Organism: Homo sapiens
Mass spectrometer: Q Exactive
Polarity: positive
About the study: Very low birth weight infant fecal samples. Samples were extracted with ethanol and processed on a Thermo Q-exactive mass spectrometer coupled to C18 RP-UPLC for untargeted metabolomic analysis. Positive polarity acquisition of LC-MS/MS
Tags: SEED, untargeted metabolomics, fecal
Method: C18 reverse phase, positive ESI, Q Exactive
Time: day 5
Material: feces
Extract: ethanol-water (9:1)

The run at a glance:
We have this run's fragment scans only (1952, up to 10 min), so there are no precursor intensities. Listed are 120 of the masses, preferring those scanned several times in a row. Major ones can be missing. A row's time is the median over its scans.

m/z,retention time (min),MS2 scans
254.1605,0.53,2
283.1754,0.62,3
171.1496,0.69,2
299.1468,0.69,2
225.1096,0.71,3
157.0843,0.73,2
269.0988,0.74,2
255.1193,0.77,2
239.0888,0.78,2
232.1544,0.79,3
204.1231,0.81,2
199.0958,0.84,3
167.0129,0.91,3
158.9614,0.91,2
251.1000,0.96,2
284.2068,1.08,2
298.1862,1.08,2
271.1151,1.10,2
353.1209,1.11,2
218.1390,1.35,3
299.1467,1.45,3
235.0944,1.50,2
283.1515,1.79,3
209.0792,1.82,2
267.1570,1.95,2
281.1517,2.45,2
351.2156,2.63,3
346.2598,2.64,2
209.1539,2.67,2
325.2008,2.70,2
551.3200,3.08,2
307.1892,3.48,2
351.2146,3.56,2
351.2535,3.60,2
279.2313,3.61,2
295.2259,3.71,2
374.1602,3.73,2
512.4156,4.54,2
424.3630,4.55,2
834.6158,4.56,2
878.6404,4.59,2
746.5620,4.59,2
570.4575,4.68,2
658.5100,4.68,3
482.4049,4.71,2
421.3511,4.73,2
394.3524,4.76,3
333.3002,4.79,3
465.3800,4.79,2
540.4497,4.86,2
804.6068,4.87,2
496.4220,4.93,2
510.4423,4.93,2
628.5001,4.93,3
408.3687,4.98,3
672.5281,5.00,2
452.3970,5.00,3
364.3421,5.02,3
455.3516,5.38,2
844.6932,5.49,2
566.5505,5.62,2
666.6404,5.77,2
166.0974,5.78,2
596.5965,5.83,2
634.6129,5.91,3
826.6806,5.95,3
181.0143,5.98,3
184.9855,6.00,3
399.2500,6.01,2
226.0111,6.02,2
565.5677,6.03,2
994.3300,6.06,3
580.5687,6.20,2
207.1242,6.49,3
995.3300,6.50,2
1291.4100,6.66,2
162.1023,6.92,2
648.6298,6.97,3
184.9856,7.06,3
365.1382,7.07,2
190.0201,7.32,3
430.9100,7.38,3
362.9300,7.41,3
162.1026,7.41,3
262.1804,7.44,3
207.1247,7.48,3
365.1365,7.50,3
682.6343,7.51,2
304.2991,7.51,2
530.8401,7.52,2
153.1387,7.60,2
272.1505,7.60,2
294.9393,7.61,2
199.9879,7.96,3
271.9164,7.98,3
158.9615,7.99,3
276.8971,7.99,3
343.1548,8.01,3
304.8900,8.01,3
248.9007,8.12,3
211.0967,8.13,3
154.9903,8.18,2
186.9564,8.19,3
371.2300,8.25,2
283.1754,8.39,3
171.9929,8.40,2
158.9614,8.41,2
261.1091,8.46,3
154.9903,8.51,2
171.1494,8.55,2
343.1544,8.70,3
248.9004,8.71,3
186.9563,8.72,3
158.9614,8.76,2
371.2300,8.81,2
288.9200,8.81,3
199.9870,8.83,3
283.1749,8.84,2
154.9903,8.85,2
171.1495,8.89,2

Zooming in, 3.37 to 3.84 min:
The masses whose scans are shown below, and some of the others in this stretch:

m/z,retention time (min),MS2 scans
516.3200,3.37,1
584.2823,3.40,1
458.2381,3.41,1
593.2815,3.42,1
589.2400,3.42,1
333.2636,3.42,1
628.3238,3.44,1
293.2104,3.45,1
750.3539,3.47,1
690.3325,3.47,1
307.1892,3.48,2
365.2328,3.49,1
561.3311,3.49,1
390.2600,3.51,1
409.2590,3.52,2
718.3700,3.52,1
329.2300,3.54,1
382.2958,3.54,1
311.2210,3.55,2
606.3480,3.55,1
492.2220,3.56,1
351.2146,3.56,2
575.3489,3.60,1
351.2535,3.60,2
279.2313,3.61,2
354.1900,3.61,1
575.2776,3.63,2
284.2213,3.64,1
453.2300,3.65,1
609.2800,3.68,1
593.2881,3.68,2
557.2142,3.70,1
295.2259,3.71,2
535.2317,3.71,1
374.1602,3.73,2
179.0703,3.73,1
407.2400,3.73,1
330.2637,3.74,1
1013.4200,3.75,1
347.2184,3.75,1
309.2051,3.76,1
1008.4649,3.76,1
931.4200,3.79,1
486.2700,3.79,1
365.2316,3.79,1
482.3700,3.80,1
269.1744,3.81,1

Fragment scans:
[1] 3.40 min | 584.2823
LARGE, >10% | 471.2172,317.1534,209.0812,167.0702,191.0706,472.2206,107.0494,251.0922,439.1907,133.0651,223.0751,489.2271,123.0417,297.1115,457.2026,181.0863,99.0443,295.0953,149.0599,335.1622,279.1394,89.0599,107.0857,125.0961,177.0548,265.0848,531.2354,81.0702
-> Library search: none. Ranked ion formulas (unconfirmed): C30H43NNaO9+, score 0.11. Low-mass fragments fit 107.0857 C8H11+, 89.0599 C4H9O2+, 81.0702 C6H9+. Possible markers: 89.0599 (polyethylene glycol unit).

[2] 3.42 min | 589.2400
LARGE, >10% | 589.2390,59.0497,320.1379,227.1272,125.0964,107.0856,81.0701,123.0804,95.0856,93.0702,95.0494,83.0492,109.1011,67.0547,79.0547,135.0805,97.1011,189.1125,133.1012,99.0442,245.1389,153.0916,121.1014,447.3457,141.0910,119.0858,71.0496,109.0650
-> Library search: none. No formula scored well. Low-mass fragments fit 133.1012 C10H13+, 121.1014 C9H13+, 119.0858 C9H11+, 109.1011 C8H13+, 107.0856 C8H11+, 97.1011 C7H13+, 95.0856 C7H11+, 93.0702 C7H9+, 81.0701 C6H9+, 79.0547 C6H7+, 67.0547 C5H7+, 59.0497 C3H7O+.

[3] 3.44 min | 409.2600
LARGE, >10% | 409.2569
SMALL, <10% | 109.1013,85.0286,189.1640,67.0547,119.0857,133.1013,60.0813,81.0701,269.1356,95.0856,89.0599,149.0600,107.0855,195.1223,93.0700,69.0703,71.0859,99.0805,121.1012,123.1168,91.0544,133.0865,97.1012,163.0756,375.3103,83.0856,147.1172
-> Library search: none. No formula scored well. Low-mass fragments fit 147.1172 C11H15+, 133.1013 C10H13+, 133.0865 C6H13O3+, 123.1168 C9H15+, 121.1012 C9H13+, 119.0857 C9H11+, 109.1013 C8H13+, 107.0855 C8H11+, 97.1012 C7H13+, 95.0856 C7H11+, 93.0700 C7H9+, 91.0544 C7H7+, 89.0599 C4H9O2+, 85.0286 C4H5O2+, 83.0856 C6H11+, 81.0701 C6H9+, 71.0859 C5H11+, 69.0703 C5H9+, 67.0547 C5H7+, 60.0813 C3H10N+. Possible markers: 133.0865 (polyethylene glycol unit), 91.0544 (benzyl or tropylium), 89.0599 (polyethylene glycol unit).

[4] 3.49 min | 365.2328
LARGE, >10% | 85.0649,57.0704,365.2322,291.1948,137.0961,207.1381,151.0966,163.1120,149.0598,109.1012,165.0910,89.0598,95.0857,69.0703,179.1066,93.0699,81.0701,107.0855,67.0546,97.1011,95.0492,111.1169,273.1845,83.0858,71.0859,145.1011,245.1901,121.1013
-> Ion formula C21H33O5+; adduct and structure open. A better scan would help confirm this. Confidence 0.95.
Peaks:
57.0704: C4H9+
67.0546: C5H7+
69.0703: C5H9+
71.0859: C5H11+
81.0701: C6H9+
83.0858: C6H11+
85.0649: C5H9O+
93.0699: C7H9+
95.0492: C6H7O+
95.0857: C7H11+
97.1011: C7H13+
107.0855: C8H11+
109.1012: C8H13+
111.1169: C8H15+
121.1013: C9H13+
137.0961: C9H13O+
145.1011: C11H13+
149.0598: C9H9O2+
151.0966: C6H15O4+
163.1120: C11H15O+
165.0910: C10H13O2+
179.1066: C11H15O2+
207.1381: C13H19O2+
245.1901: C17H25O+
273.1845: C18H25O2+ (loss of C3H8O3)
291.1948: C18H27O3+ (loss of C3H6O2)
365.2322: C21H33O5+ precursor

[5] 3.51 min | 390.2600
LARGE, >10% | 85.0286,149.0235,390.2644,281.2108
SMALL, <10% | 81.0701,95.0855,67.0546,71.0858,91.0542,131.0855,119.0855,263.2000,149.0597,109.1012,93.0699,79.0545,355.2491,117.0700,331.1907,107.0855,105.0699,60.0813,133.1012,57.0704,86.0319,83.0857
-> Ion formula probably C23H36NO4+. Confidence 0.79.
Peaks:
57.0704: C4H9+
60.0813: C3H10N+
67.0546: C5H7+
71.0858: C5H11+
79.0545: C6H7+
81.0701: C6H9+
83.0857: C6H11+
85.0286: C4H5O2+
91.0542: C7H7+
93.0699: C7H9+
95.0855: C7H11+
105.0699: C8H9+
107.0855: C8H11+
109.1012: C8H13+
117.0700: C9H9+
119.0855: C9H11+
131.0855: C10H11+
133.1012: C10H13+
149.0235: C8H5O3+
149.0597: C9H9O2+
263.2000: C17H27O2+
281.2108: C17H29O3+
331.1907: C20H27O4+ (loss of C3H9N)
390.2644: C23H36NO4+ precursor

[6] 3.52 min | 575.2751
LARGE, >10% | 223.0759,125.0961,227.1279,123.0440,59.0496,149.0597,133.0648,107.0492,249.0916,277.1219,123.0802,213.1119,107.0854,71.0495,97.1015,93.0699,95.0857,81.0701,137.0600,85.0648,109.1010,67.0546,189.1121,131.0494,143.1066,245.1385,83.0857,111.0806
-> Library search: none. No formula scored well. Low-mass fragments fit 109.1010 C8H13+, 107.0854 C8H11+, 97.1015 C7H13+, 95.0857 C7H11+, 93.0699 C7H9+, 83.0857 C6H11+, 81.0701 C6H9+, 67.0546 C5H7+, 59.0496 C3H7O+.

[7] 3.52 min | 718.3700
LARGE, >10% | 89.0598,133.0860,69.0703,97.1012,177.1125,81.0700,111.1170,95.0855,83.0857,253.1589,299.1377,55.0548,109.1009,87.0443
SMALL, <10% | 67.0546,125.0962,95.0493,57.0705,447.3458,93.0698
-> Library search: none. No formula scored well. Low-mass fragments fit 111.1170 C8H15+, 109.1009 C8H13+, 97.1012 C7H13+, 95.0855 C7H11+, 93.0698 C7H9+, 89.0598 C4H9O2+, 87.0443 C4H7O2+, 83.0857 C6H11+, 81.0700 C6H9+, 69.0703 C5H9+, 67.0546 C5H7+, 57.0705 C4H9+, 55.0548 C4H7+. Possible markers: 89.0598 (polyethylene glycol unit).

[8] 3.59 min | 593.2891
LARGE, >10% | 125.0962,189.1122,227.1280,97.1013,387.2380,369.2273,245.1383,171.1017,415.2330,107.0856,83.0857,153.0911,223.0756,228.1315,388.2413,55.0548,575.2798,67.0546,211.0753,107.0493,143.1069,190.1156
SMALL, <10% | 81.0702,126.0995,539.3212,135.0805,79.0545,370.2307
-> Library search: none. Ranked ion formulas (unconfirmed): C30H45N2O8S+, score 0.08. Precursor loses H2O to 575.2798. Low-mass fragments fit 107.0856 C8H11+, 97.1013 C7H13+, 83.0857 C6H11+, 81.0702 C6H9+, 79.0545 C6H7+, 67.0546 C5H7+, 55.0548 C4H7+.

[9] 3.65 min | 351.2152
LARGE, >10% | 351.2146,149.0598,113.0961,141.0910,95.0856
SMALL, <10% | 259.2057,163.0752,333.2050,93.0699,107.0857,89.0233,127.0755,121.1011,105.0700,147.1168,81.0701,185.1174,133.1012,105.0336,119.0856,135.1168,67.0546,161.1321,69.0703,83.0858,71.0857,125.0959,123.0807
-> Ion formula C20H31O5+; adduct and structure open. A better scan would help confirm this. Confidence 0.91.
Peaks:
67.0546: C5H7+
69.0703: C5H9+
71.0857: C5H11+
81.0701: C6H9+
83.0858: C6H11+
89.0233: C3H5O3+
93.0699: C7H9+
95.0856: C7H11+
105.0336: C7H5O+
105.0700: C8H9+
107.0857: C8H11+
113.0961: C7H13O+
119.0856: C9H11+
121.1011: C9H13+
123.0807: C8H11O+
125.0959: C8H13O+
127.0755: C7H11O2+
133.1012: C10H13+
135.1168: C10H15+
141.0910: C8H13O2+
147.1168: C11H15+
149.0598: C9H9O2+
161.1321: C12H17+
163.0752: C10H11O2+
185.1174: C10H17O3+
259.2057: C18H27O+ (loss of C2H4O4)
333.2050: C20H29O4+ (loss of H2O)
351.2146: C20H31O5+ precursor

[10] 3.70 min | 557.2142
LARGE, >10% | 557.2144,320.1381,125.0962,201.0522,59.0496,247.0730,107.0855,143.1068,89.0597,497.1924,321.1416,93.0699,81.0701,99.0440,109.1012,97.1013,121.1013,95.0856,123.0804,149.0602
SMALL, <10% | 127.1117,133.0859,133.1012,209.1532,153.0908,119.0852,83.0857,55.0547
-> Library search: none. No formula scored well. Precursor loses C2H4O2 to 497.1924. Low-mass fragments fit 133.1012 C10H13+, 121.1013 C9H13+, 119.0852 C9H11+, 109.1012 C8H13+, 107.0855 C8H11+, 97.1013 C7H13+, 95.0856 C7H11+, 93.0699 C7H9+, 89.0597 C4H9O2+, 83.0857 C6H11+, 81.0701 C6H9+, 59.0496 C3H7O+, 55.0547 C4H7+. Possible markers: 89.0597 (polyethylene glycol unit).

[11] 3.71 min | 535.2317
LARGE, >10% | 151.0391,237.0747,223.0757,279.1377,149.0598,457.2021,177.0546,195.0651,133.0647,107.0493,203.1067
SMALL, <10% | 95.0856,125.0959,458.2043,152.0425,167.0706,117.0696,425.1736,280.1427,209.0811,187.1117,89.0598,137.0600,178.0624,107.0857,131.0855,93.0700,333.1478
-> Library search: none. Ranked ion formulas (unconfirmed): C29H36NaO8+, score 0.09. Low-mass fragments fit 131.0855 C10H11+, 117.0696 C9H9+, 107.0857 C8H11+, 95.0856 C7H11+, 93.0700 C7H9+, 89.0598 C4H9O2+.

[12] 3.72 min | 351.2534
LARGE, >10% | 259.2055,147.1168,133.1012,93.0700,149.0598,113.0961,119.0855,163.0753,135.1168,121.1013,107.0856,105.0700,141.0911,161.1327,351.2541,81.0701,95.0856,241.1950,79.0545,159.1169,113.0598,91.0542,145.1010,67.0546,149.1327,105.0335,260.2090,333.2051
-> C21H35O4+; most likely C21H34O4 as [M+H]+. No structure assigned. Confidence 0.90.
Peaks:
67.0546: C5H7+
79.0545: C6H7+
81.0701: C6H9+
91.0542: C7H7+
93.0700: C7H9+
95.0856: C7H11+
105.0335: C7H5O+
105.0700: C8H9+
107.0856: C8H11+
113.0598: C6H9O2+
113.0961: C7H13O+
119.0855: C9H11+
121.1013: C9H13+
133.1012: C10H13+
135.1168: C10H15+
141.0911: C8H13O2+
145.1010: C11H13+
147.1168: C11H15+
149.0598: C9H9O2+
149.1327: C11H17+
159.1169: C12H15+
161.1327: C12H17+
163.0753: C10H11O2+
241.1950: C18H25+
259.2055: C18H27O+ (loss of C3H8O3)
351.2541: C21H35O4+ precursor

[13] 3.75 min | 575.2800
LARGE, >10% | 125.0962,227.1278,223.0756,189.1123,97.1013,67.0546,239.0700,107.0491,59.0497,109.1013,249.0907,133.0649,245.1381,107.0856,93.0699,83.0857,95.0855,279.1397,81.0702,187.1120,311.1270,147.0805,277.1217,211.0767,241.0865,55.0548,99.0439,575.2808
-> C38H39O5+; most likely C38H38O5 as [M+H]+. No structure assigned. A better scan would help confirm this. Confidence 0.73.
Peaks:
55.0548: C4H7+
59.0497: C3H7O+
67.0546: C5H7+
81.0702: C6H9+
83.0857: C6H11+
93.0699: C7H9+
95.0855: C7H11+
97.1013: C7H13+
99.0439: C5H7O2+
107.0491: C7H7O+
107.0856: C8H11+
109.1013: C8H13+
125.0962: C8H13O+
133.0649: C9H9O+
147.0805: C10H11O+
187.1120: C13H15O+
189.1123: C9H17O4+
211.0767: C14H11O2+
223.0756: C15H11O2+
227.1278: C12H19O4+
239.0700: C15H11O3+
241.0865: C15H13O3+
245.1381: C12H21O5+
249.0907: C17H13O2+
277.1217: C19H17O2+
279.1397: C19H19O2+
311.1270: C19H19O4+
575.2808: C38H39O5+ precursor

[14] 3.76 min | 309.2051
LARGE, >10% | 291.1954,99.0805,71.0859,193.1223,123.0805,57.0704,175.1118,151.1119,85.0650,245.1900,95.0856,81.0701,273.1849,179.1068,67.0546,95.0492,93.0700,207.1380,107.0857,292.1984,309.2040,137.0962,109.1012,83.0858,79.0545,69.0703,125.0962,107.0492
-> A weak lead: FA 18:4;O2, C18H28O4, [M+H]+. Confidence 0.68.
Peaks:
57.0704: C4H9+
67.0546: C5H7+
69.0703: C5H9+
71.0859: C5H11+
79.0545: C6H7+
81.0701: C6H9+
83.0858: C6H11+
85.0650: C5H9O+
93.0700: C7H9+
95.0492: C6H7O+
95.0856: C7H11+
99.0805: C6H11O+
107.0492: C7H7O+
107.0857: C8H11+
109.1012: C8H13+
123.0805: C8H11O+
125.0962: C8H13O+
137.0962: C9H13O+
151.1119: C10H15O+
175.1118: C12H15O+
179.1068: C11H15O2+
193.1223: C12H17O2+
207.1380: C13H19O2+
245.1900: C17H25O+ (loss of CH2O2 + H2O)
273.1849: C18H25O2+ (loss of 2 H2O)
291.1954: C18H27O3+ (loss of H2O)
309.2040: C18H29O4+ precursor

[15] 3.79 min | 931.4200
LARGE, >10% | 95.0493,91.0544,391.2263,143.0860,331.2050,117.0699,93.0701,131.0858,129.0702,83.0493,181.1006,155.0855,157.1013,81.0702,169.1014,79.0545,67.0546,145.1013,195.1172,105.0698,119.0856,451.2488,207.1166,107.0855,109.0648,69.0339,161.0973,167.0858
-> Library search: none. No formula scored well. Low-mass fragments fit 169.1014 C13H13+, 157.1013 C12H13+, 155.0855 C12H11+, 145.1013 C11H13+, 143.0860 C11H11+, 131.0858 C10H11+, 129.0702 C10H9+, 119.0856 C9H11+, 117.0699 C9H9+, 107.0855 C8H11+, 105.0698 C8H9+, 93.0701 C7H9+, 91.0544 C7H7+, 81.0702 C6H9+, 79.0545 C6H7+, 67.0546 C5H7+. Possible markers: 91.0544 (benzyl or tropylium).

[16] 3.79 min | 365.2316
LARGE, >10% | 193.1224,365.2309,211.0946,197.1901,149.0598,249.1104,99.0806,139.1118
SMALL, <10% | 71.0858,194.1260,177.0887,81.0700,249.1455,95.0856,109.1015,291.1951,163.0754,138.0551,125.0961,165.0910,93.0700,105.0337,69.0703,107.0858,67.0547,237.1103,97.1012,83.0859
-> Ion formula probably C19H34NaO5+. Another ion of the same compound would help confirm this. Confidence 0.67.
Peaks:
67.0547: C5H7+
69.0703: C5H9+
71.0858: C5H11+
81.0700: C6H9+
83.0859: C6H11+
93.0700: C7H9+
95.0856: C7H11+
97.1012: C7H13+
99.0806: C6H11O+
105.0337: C7H5O+
107.0858: C8H11+
109.1015: C8H13+
125.0961: C8H13O+
139.1118: C9H15O+
149.0598: C9H9O2+
163.0754: C10H11O2+
165.0910: C10H13O2+
177.0887: C9H14NaO2+
193.1224: C12H17O2+
197.1901: C13H25O+
211.0946: C9H16NaO4+
237.1103: C11H18NaO4+
249.1104: C12H18NaO4+
249.1455: C13H22NaO3+
365.2309: C19H34NaO5+ precursor

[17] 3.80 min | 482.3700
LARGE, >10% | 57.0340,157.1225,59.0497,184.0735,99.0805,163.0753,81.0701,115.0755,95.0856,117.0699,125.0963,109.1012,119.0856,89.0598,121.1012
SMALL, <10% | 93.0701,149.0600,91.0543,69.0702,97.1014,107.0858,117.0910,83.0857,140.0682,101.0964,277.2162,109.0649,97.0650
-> C24H52NO8+; most likely C24H48O8 as [M+NH4]+. No structure assigned. A better scan would help confirm this. Confidence 0.82.
Peaks:
57.0340: C3H5O+
59.0497: C3H7O+
69.0702: C5H9+
81.0701: C6H9+
83.0857: C6H11+
89.0598: C4H9O2+
91.0543: C7H7+
93.0701: C7H9+
95.0856: C7H11+
97.0650: C6H9O+
97.1014: C7H13+
99.0805: C6H11O+
101.0964: C6H13O+
107.0858: C8H11+
109.0649: C7H9O+
109.1012: C8H13+
115.0755: C6H11O2+
117.0699: C9H9+
117.0910: C6H13O2+
119.0856: C9H11+
121.1012: C9H13+
125.0963: C8H13O+
149.0600: C9H9O2+
157.1225: C9H17O2+
163.0753: C10H11O2+
Structure candidates for C24H48O8 [M+NH4]+, most likely first:
C=CCOCC(C)OCC(C)OCC(C)OCC(C)OCC(C)OCC(C)OCC(C)O (in silico): 0.08
1,5,9,13,17,21,25,29-octaoxacyclodotriacontane, C1COCCCOCCCOCCCOCCCOCCCOCCCOCCCOC1: 0.07
not listed: 0.85

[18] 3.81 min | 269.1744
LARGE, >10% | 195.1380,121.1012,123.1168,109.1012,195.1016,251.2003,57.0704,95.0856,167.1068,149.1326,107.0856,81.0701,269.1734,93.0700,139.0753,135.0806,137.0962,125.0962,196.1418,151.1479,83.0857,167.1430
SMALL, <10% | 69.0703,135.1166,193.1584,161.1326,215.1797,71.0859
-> C15H25O4+; most likely C15H24O4 as [M+H]+. No structure assigned. Confidence 0.76.
Peaks:
57.0704: C4H9+
69.0703: C5H9+
71.0859: C5H11+
81.0701: C6H9+
83.0857: C6H11+
93.0700: C7H9+
95.0856: C7H11+
107.0856: C8H11+
109.1012: C8H13+
121.1012: C9H13+
123.1168: C9H15+
125.0962: C8H13O+
135.0806: C9H11O+
135.1166: C10H15+
137.0962: C9H13O+
139.0753: C8H11O2+
149.1326: C11H17+
151.1479: C11H19+
161.1326: C12H17+
167.1068: C10H15O2+
167.1430: C11H19O+
193.1584: C13H21O+ (loss of C2H4O3)
195.1016: C11H15O3+ (loss of C4H10O)
195.1380: C12H19O2+ (loss of C3H6O2)
269.1734: C15H25O4+ precursor

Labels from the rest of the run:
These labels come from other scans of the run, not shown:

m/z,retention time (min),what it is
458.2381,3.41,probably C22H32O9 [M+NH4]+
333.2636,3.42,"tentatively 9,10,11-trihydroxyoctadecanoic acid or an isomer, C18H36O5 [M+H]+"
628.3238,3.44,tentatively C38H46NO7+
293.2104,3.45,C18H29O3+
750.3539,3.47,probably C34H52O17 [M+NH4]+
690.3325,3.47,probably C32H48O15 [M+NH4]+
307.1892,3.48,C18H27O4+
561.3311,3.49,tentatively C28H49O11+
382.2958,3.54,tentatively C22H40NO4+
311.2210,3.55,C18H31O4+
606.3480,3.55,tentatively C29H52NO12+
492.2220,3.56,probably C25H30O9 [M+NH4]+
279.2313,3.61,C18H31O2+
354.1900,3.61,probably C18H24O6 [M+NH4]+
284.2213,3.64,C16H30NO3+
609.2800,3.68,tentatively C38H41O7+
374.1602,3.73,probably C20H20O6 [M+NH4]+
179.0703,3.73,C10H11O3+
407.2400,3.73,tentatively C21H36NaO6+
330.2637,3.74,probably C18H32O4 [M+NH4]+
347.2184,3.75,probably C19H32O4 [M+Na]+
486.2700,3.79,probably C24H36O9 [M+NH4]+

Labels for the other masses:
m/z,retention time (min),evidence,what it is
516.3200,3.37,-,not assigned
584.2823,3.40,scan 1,not assigned
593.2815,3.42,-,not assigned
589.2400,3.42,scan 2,not assigned
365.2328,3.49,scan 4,probably C21H33O5+
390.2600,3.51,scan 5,tentatively C23H36NO4+
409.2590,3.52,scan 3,not assigned
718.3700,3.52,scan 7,not assigned
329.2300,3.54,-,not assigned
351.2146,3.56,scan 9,probably C20H31O5+
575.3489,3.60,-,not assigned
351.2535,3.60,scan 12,probably C21H34O4 [M+H]+
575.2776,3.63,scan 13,probably C38H38O5 [M+H]+
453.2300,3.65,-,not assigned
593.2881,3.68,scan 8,not assigned
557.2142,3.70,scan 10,not assigned
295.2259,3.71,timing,probably [M+H-H2O]+ of the molecule that gives 330.2637 (C18H32O4)
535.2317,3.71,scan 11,not assigned
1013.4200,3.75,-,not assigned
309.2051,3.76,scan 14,"tentatively FA 18:4;O2, C18H28O4 [M+H]+"
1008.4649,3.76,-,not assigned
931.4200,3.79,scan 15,not assigned
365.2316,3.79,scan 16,tentatively C19H34NaO5+
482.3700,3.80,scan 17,probably C24H48O8 [M+NH4]+
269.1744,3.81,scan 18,probably C15H24O4 [M+H]+

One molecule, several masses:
- At 3.74 min, 2 masses probably come from one molecule, C18H32O4: 330.2637 [M+NH4]+ and 295.2259 [M+H-H2O]+.